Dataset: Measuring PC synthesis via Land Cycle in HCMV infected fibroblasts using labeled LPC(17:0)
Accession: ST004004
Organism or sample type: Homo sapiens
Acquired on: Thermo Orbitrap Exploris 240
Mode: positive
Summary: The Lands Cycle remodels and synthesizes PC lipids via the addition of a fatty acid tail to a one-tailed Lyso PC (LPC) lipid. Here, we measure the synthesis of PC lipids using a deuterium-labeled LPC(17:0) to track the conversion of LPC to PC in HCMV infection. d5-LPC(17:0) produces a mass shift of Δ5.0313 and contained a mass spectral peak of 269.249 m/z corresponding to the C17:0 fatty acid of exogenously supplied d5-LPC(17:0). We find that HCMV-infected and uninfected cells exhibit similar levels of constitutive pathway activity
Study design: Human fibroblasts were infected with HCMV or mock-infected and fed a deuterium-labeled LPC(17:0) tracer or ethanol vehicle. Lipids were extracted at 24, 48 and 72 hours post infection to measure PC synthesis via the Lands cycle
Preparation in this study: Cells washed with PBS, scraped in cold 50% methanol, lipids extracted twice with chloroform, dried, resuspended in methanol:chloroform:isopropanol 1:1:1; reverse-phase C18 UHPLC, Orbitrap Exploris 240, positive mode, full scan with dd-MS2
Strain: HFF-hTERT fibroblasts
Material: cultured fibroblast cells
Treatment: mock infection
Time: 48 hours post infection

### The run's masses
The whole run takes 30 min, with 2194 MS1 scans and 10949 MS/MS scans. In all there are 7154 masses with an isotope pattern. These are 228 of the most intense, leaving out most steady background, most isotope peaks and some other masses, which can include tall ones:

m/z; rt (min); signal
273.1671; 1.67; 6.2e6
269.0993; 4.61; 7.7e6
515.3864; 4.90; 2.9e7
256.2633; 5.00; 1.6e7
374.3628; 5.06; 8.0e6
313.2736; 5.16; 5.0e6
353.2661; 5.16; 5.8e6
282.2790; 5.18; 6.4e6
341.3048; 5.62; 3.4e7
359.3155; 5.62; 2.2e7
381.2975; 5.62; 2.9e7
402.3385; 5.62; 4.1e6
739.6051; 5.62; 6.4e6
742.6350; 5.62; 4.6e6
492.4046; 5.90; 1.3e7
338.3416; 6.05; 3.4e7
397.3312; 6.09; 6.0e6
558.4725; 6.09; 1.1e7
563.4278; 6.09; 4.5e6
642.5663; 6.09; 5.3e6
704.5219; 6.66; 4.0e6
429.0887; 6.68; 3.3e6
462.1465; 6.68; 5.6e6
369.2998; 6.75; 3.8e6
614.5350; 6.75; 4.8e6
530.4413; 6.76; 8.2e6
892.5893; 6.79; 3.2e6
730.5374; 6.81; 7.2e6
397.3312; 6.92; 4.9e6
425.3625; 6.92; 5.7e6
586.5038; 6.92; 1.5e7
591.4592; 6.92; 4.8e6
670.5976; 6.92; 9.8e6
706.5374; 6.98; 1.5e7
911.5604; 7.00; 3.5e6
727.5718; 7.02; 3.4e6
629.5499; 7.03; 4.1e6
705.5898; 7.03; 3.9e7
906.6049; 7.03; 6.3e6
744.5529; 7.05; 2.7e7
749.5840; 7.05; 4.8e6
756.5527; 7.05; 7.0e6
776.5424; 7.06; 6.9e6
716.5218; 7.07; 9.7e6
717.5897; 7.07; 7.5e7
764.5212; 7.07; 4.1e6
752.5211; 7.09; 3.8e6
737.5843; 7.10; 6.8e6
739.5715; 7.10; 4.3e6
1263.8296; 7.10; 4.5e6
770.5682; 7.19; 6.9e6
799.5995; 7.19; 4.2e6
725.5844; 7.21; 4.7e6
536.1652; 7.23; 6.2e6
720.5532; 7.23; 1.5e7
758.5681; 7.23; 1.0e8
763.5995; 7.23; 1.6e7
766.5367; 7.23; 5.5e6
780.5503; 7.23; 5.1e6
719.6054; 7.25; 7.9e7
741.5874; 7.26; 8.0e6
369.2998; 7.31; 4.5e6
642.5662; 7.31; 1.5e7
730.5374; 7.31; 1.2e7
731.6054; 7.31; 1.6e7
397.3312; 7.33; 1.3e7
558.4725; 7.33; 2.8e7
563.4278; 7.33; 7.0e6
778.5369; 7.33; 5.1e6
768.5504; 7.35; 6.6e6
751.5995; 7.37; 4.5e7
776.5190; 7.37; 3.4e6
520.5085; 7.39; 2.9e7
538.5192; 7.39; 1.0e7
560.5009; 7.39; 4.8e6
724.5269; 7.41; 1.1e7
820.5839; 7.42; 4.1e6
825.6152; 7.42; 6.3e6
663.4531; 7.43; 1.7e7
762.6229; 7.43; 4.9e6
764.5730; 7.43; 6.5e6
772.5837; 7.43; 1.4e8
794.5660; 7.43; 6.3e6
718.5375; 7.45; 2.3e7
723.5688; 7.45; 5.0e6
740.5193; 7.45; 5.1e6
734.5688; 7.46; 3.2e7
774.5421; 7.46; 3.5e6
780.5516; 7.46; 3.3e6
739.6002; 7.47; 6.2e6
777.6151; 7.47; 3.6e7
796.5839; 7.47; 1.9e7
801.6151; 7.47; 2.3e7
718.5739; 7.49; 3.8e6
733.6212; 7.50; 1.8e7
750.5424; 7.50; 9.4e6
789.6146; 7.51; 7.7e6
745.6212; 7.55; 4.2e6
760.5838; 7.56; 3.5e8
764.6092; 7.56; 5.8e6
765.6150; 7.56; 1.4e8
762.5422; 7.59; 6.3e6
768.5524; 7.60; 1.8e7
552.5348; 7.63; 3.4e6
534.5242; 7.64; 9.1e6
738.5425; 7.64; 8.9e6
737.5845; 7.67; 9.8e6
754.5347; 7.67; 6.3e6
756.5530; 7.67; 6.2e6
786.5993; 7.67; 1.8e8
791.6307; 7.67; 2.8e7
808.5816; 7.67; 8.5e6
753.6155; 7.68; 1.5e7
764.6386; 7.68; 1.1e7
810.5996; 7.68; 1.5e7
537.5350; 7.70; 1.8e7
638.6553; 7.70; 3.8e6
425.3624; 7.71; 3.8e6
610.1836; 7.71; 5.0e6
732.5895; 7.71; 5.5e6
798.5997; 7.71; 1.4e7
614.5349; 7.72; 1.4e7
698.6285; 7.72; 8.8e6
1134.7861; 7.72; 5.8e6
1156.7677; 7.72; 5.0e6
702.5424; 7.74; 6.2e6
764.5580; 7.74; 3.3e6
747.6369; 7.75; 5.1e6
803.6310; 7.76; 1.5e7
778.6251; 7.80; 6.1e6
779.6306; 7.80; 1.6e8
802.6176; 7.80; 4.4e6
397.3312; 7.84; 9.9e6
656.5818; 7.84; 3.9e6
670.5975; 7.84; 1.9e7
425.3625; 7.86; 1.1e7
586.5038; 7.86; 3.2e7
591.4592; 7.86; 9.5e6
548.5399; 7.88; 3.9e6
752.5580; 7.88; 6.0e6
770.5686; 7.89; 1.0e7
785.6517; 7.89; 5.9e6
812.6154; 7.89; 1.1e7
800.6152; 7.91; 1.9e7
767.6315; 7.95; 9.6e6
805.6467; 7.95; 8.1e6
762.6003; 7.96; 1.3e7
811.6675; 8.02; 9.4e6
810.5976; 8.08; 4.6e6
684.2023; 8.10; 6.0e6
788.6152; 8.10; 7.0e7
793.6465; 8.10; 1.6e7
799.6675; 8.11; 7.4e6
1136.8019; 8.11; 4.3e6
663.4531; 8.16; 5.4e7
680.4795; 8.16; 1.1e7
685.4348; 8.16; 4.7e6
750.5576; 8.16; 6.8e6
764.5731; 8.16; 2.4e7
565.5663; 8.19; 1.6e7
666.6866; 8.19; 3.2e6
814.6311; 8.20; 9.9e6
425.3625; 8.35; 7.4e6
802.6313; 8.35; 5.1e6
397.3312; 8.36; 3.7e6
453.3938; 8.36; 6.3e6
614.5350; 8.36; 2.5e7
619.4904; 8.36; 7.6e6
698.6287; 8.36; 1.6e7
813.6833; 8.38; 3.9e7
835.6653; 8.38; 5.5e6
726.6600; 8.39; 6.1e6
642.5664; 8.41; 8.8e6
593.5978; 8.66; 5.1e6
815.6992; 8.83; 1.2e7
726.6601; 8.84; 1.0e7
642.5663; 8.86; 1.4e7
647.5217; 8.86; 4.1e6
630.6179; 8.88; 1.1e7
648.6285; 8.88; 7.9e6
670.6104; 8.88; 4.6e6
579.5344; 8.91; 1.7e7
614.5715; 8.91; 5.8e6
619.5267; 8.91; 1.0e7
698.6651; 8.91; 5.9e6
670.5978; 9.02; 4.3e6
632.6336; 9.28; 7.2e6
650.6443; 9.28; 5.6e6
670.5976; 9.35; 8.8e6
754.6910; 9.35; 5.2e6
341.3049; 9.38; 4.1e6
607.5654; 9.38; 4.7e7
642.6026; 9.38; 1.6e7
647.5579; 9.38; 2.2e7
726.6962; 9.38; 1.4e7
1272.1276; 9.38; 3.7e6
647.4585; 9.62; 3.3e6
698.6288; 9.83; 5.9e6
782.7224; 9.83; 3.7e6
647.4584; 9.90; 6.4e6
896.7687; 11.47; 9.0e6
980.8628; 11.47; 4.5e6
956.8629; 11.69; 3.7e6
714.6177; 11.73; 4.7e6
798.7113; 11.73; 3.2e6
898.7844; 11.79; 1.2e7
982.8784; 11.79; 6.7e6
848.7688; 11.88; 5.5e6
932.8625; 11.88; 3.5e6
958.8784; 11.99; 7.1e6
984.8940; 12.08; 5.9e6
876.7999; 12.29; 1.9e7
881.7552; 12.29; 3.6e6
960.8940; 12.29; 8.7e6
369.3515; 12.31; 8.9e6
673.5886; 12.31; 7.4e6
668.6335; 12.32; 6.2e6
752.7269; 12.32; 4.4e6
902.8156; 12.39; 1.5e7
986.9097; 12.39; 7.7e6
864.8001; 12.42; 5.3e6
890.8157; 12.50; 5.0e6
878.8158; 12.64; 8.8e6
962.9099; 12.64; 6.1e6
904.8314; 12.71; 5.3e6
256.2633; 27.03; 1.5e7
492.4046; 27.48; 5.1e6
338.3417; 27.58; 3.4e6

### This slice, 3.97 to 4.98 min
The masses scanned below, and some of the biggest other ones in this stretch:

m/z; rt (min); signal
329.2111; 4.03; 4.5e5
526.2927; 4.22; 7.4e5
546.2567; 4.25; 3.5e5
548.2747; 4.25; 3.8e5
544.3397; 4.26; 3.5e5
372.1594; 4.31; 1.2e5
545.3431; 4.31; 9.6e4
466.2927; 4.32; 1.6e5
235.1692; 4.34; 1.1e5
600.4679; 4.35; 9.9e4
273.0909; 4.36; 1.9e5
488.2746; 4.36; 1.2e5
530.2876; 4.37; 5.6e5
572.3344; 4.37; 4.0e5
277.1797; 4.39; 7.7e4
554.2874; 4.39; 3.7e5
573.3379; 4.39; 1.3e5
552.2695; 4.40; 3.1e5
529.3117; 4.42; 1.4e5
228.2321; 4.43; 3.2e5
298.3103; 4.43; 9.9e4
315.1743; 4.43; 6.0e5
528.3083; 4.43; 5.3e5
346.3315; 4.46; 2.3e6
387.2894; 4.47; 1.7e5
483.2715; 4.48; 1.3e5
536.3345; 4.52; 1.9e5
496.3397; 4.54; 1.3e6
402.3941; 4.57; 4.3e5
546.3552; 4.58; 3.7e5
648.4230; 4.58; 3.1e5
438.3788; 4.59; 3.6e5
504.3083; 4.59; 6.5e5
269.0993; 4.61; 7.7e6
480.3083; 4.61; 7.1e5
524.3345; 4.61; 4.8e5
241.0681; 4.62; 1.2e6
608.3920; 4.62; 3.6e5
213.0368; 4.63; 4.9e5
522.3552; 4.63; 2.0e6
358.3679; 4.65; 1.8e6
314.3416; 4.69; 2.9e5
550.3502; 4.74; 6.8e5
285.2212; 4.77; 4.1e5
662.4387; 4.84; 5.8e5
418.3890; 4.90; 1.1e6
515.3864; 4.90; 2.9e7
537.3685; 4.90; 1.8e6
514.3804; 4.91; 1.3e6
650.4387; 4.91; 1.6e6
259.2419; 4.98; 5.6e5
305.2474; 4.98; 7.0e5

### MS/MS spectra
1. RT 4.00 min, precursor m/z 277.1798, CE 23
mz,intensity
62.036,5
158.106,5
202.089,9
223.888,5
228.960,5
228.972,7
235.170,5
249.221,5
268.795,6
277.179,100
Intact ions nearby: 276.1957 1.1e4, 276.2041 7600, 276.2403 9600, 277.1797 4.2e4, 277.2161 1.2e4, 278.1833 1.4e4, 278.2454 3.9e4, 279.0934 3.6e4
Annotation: Ion formula probably C17H25O3+. A better scan would help confirm this.

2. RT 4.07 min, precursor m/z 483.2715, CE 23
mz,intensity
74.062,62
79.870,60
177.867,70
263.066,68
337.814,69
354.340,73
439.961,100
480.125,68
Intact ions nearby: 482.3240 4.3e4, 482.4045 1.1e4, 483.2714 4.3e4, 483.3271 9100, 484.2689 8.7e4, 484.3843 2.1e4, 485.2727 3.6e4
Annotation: Ion formula probably C27H40NaO6+. This ion alone may not settle the call. Much of the strong signal is not assigned to this ion.

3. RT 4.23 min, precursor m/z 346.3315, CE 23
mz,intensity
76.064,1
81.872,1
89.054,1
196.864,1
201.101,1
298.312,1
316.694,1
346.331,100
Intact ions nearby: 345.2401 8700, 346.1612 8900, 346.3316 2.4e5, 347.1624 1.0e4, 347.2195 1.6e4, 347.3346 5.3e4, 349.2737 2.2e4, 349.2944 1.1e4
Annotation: Ion formula probably C20H44NO3+.

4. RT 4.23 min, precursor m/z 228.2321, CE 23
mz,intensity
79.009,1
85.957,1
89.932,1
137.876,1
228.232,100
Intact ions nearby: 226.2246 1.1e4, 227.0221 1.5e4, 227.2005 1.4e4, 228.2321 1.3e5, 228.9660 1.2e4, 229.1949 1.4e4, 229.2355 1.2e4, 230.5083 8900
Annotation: Composition C14H30NO+; not identified further. A better scan would help confirm this.

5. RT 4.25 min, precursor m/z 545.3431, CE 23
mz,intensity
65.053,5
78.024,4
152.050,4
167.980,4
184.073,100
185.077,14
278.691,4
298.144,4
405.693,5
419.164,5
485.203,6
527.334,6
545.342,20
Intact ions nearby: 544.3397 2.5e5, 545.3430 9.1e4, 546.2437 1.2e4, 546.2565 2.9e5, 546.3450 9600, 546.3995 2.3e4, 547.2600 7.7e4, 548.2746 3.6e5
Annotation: Ion C28H51NO7P+, likely [M+H]+ of C28H50NO7P; structure open. Likely class: Glycerophospholipids. The selected precursor is its M+1 isotope peak.

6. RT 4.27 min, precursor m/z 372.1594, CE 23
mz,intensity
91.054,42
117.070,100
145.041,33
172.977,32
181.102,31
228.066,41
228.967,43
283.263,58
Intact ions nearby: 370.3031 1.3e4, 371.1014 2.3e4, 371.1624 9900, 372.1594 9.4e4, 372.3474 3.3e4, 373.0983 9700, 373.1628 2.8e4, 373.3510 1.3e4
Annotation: Ion formula probably C24H22NO3+. A better scan would help confirm this.
Assigned peaks:
  91.054 C7H7+
  117.070 C9H9+
  181.102 C14H13+
  228.066 C13H10NO3+

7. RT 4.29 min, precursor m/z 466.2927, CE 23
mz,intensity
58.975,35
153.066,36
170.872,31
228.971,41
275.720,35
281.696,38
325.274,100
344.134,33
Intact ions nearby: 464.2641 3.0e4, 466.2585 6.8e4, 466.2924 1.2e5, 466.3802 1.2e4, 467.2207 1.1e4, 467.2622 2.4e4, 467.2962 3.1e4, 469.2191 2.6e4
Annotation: [M+H]+ of LPE 17:1, C22H44NO7P (rule-based lipid annotation). Double-bond position and branching are not determined.
Assigned peaks:
  325.274 C20H37O3+

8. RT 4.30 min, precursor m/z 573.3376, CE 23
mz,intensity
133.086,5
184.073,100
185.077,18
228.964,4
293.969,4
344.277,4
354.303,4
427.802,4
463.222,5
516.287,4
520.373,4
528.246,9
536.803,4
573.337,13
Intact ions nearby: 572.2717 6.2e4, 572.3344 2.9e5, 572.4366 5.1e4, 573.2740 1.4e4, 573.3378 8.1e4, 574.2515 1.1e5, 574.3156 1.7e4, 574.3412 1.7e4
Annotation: Ion formula probably C29H51NO8P+. The selected precursor is its M+1 isotope peak.

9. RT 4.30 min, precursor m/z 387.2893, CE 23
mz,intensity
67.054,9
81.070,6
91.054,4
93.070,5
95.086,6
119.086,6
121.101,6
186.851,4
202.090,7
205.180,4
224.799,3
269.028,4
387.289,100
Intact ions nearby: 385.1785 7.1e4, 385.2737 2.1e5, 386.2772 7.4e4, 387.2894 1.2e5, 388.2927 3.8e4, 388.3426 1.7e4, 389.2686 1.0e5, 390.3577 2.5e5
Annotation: Ion formula probably C25H39O3+.
Chance of each structure for C25H38O3 [M+H]+:
  36% 6-epi-ophiobolin C, CC(C)=CCCC(C)C1CCC2(C)CC3C(C(=O)CC3(C)O)C(C=O)=CCC12
  6% Emericella D, CC(C)=CCCC1(C(=O)O)C2CC=C(C)CCC=C(C)CCC1C(C=O)CC2
  4% CC(CCC=O)C1CCC2C3CC=C4CC(OC=O)CCC4(C)C3CCC12C
  54% other
Assigned peaks:
  67.054 C5H7+
  81.070 C6H9+
  91.054 C7H7+
  93.070 C7H9+
  95.086 C7H11+
  119.086 C9H11+
  121.101 C9H13+
  205.180 C11H25O3+
  387.289 precursor

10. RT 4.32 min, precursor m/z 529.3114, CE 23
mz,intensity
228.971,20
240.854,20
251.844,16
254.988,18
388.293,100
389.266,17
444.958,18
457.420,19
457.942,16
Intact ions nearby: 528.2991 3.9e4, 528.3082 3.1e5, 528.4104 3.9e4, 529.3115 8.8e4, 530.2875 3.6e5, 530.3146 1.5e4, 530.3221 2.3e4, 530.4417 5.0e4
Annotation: Ion formula probably C27H47NO7P+. The selected precursor is its M+1 isotope peak.

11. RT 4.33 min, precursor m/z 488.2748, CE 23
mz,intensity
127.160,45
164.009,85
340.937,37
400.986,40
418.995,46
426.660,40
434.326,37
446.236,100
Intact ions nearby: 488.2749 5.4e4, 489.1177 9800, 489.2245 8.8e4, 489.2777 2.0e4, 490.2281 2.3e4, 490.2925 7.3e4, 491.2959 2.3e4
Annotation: Elutes with scan 7, and together they fit one molecule, C22H44NO7P, as [M+H]+ there and [M+Na]+ here. The ion is then C22H44NNaO7P+.

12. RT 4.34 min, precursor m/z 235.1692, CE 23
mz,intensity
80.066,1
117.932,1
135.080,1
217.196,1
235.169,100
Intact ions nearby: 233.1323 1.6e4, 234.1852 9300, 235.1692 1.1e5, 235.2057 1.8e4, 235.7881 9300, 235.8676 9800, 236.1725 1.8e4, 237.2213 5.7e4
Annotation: Composition C15H23O2+; not identified further.

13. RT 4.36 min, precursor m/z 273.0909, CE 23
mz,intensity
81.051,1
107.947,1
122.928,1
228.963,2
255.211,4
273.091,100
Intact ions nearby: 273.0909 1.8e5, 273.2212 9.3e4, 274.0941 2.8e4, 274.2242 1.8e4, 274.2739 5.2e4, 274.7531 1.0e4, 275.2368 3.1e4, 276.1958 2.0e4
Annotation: Ion formula probably C19H13O2+. A better scan would help confirm this.

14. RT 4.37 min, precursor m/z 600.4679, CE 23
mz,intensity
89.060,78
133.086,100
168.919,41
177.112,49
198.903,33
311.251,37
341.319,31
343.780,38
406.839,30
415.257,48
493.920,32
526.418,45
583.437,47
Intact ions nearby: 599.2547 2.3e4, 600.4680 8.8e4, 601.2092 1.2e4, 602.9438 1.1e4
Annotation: [M+NH4]+ of C30H62O10; probably Polidocanol, CCCCCCCCCCCCOCCOCCOCCOCCOCCOCCOCCOCCOCCO or a near isomer.

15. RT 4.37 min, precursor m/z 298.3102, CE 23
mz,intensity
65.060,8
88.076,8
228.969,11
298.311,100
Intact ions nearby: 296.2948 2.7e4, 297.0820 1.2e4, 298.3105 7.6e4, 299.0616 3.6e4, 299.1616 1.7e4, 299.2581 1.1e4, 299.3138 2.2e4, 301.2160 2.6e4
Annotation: Ion formula probably C19H40NO+.

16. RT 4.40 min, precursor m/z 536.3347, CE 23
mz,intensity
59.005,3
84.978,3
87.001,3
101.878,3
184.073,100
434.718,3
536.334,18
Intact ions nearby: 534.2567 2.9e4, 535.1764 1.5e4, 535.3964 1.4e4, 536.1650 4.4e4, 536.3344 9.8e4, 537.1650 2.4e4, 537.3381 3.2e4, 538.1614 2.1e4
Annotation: Probably PC 18:1, C26H50NO8P, as [M+H]+.
Assigned peaks:
  184.073 C5H15NO4P+
  536.334 precursor

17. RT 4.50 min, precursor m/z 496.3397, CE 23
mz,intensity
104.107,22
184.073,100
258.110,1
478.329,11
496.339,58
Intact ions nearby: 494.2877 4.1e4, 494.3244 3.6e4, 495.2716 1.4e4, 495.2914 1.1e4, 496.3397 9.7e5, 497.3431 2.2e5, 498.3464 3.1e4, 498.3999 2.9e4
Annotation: Composition C24H51NO7P+; not identified further. Likely class: Glycerophospholipids.
Assigned peaks:
  104.107 C5H14NO+
  184.073 C5H15NO4P+
  478.329 C24H49NO6P+ loss of H2O
  496.339 precursor

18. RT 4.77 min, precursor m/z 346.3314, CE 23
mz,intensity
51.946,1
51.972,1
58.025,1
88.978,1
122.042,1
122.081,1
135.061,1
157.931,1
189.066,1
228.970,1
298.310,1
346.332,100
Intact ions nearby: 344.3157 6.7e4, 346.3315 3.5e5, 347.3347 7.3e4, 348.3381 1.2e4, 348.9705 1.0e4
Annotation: Composition C20H44NO3+; not identified further.

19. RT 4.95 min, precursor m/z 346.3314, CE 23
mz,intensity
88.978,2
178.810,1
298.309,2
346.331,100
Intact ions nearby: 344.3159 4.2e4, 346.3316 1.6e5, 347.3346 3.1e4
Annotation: Composition C20H44NO3+; not identified further.

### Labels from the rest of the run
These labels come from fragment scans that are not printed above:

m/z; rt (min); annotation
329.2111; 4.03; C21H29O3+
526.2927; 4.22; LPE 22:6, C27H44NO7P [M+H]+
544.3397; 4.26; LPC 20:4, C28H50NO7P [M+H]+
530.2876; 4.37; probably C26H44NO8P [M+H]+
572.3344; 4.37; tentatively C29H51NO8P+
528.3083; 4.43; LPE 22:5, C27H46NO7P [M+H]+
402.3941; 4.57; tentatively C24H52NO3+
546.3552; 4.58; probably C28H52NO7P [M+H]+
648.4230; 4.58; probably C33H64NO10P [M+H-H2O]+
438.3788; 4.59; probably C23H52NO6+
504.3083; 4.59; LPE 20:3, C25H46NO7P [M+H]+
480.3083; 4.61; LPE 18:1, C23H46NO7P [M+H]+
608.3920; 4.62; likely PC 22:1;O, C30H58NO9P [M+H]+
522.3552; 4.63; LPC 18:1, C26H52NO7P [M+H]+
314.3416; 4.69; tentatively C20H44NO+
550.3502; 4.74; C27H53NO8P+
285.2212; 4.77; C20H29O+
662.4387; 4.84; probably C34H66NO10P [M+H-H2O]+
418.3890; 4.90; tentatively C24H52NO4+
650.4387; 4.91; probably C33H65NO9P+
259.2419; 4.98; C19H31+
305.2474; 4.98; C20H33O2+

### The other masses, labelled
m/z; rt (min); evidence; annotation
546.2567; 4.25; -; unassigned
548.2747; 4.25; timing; probably [M+Na]+ of the molecule that gives 526.2927 (LPE 22:6)
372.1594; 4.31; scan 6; tentatively C24H22NO3+
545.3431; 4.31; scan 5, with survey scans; probably an isotope peak of 544.3397
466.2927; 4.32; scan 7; LPE 17:1, C22H44NO7P [M+H]+
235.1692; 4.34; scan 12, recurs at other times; probably C15H23O2+ (perhaps background, or a peak's tail)
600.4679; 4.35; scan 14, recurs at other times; likely Polidocanol or an isomer, C30H62O10 [M+NH4]+, usually a lab contaminant (perhaps background, or a peak's tail)
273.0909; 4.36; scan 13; tentatively C19H13O2+
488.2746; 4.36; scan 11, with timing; probably [M+Na]+ of the molecule that gives 466.2927 (LPE 17:1)
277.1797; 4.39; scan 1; tentatively C17H25O3+
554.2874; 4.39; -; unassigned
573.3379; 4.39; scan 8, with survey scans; probably an isotope peak of 572.3344
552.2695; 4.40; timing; probably [M+Na]+ of the molecule that gives 530.2876 (C26H44NO8P)
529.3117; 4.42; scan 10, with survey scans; probably an isotope peak of 528.3083
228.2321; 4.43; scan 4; probably C14H30NO+
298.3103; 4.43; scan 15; tentatively C19H40NO+
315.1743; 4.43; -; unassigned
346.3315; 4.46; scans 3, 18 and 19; tentatively C20H44NO3+
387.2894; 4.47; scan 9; tentatively C25H39O3+
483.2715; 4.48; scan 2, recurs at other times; tentatively C27H40NaO6+ (the spectrum may be mixed) (perhaps background, or a peak's tail)
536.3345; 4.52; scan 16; likely PC 18:1, C26H50NO8P [M+H]+
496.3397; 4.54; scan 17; C24H51NO7P+
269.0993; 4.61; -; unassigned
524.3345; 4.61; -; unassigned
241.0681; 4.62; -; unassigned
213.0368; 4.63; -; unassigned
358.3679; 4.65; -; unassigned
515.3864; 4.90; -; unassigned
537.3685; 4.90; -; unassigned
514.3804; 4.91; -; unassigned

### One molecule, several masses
- At 4.22 min, 2 masses probably come from one molecule, LPE 22:6 (C27H44NO7P): 526.2927 [M+H]+ and 548.2747 [M+Na]+.
- At 4.32 min, 2 masses probably come from one molecule, LPE 17:1 (C22H44NO7P): 466.2927 [M+H]+ and 488.2746 [M+Na]+.
- At 4.37 min, 2 masses probably come from one molecule, C26H44NO8P: 530.2876 [M+H]+ and 552.2695 [M+Na]+.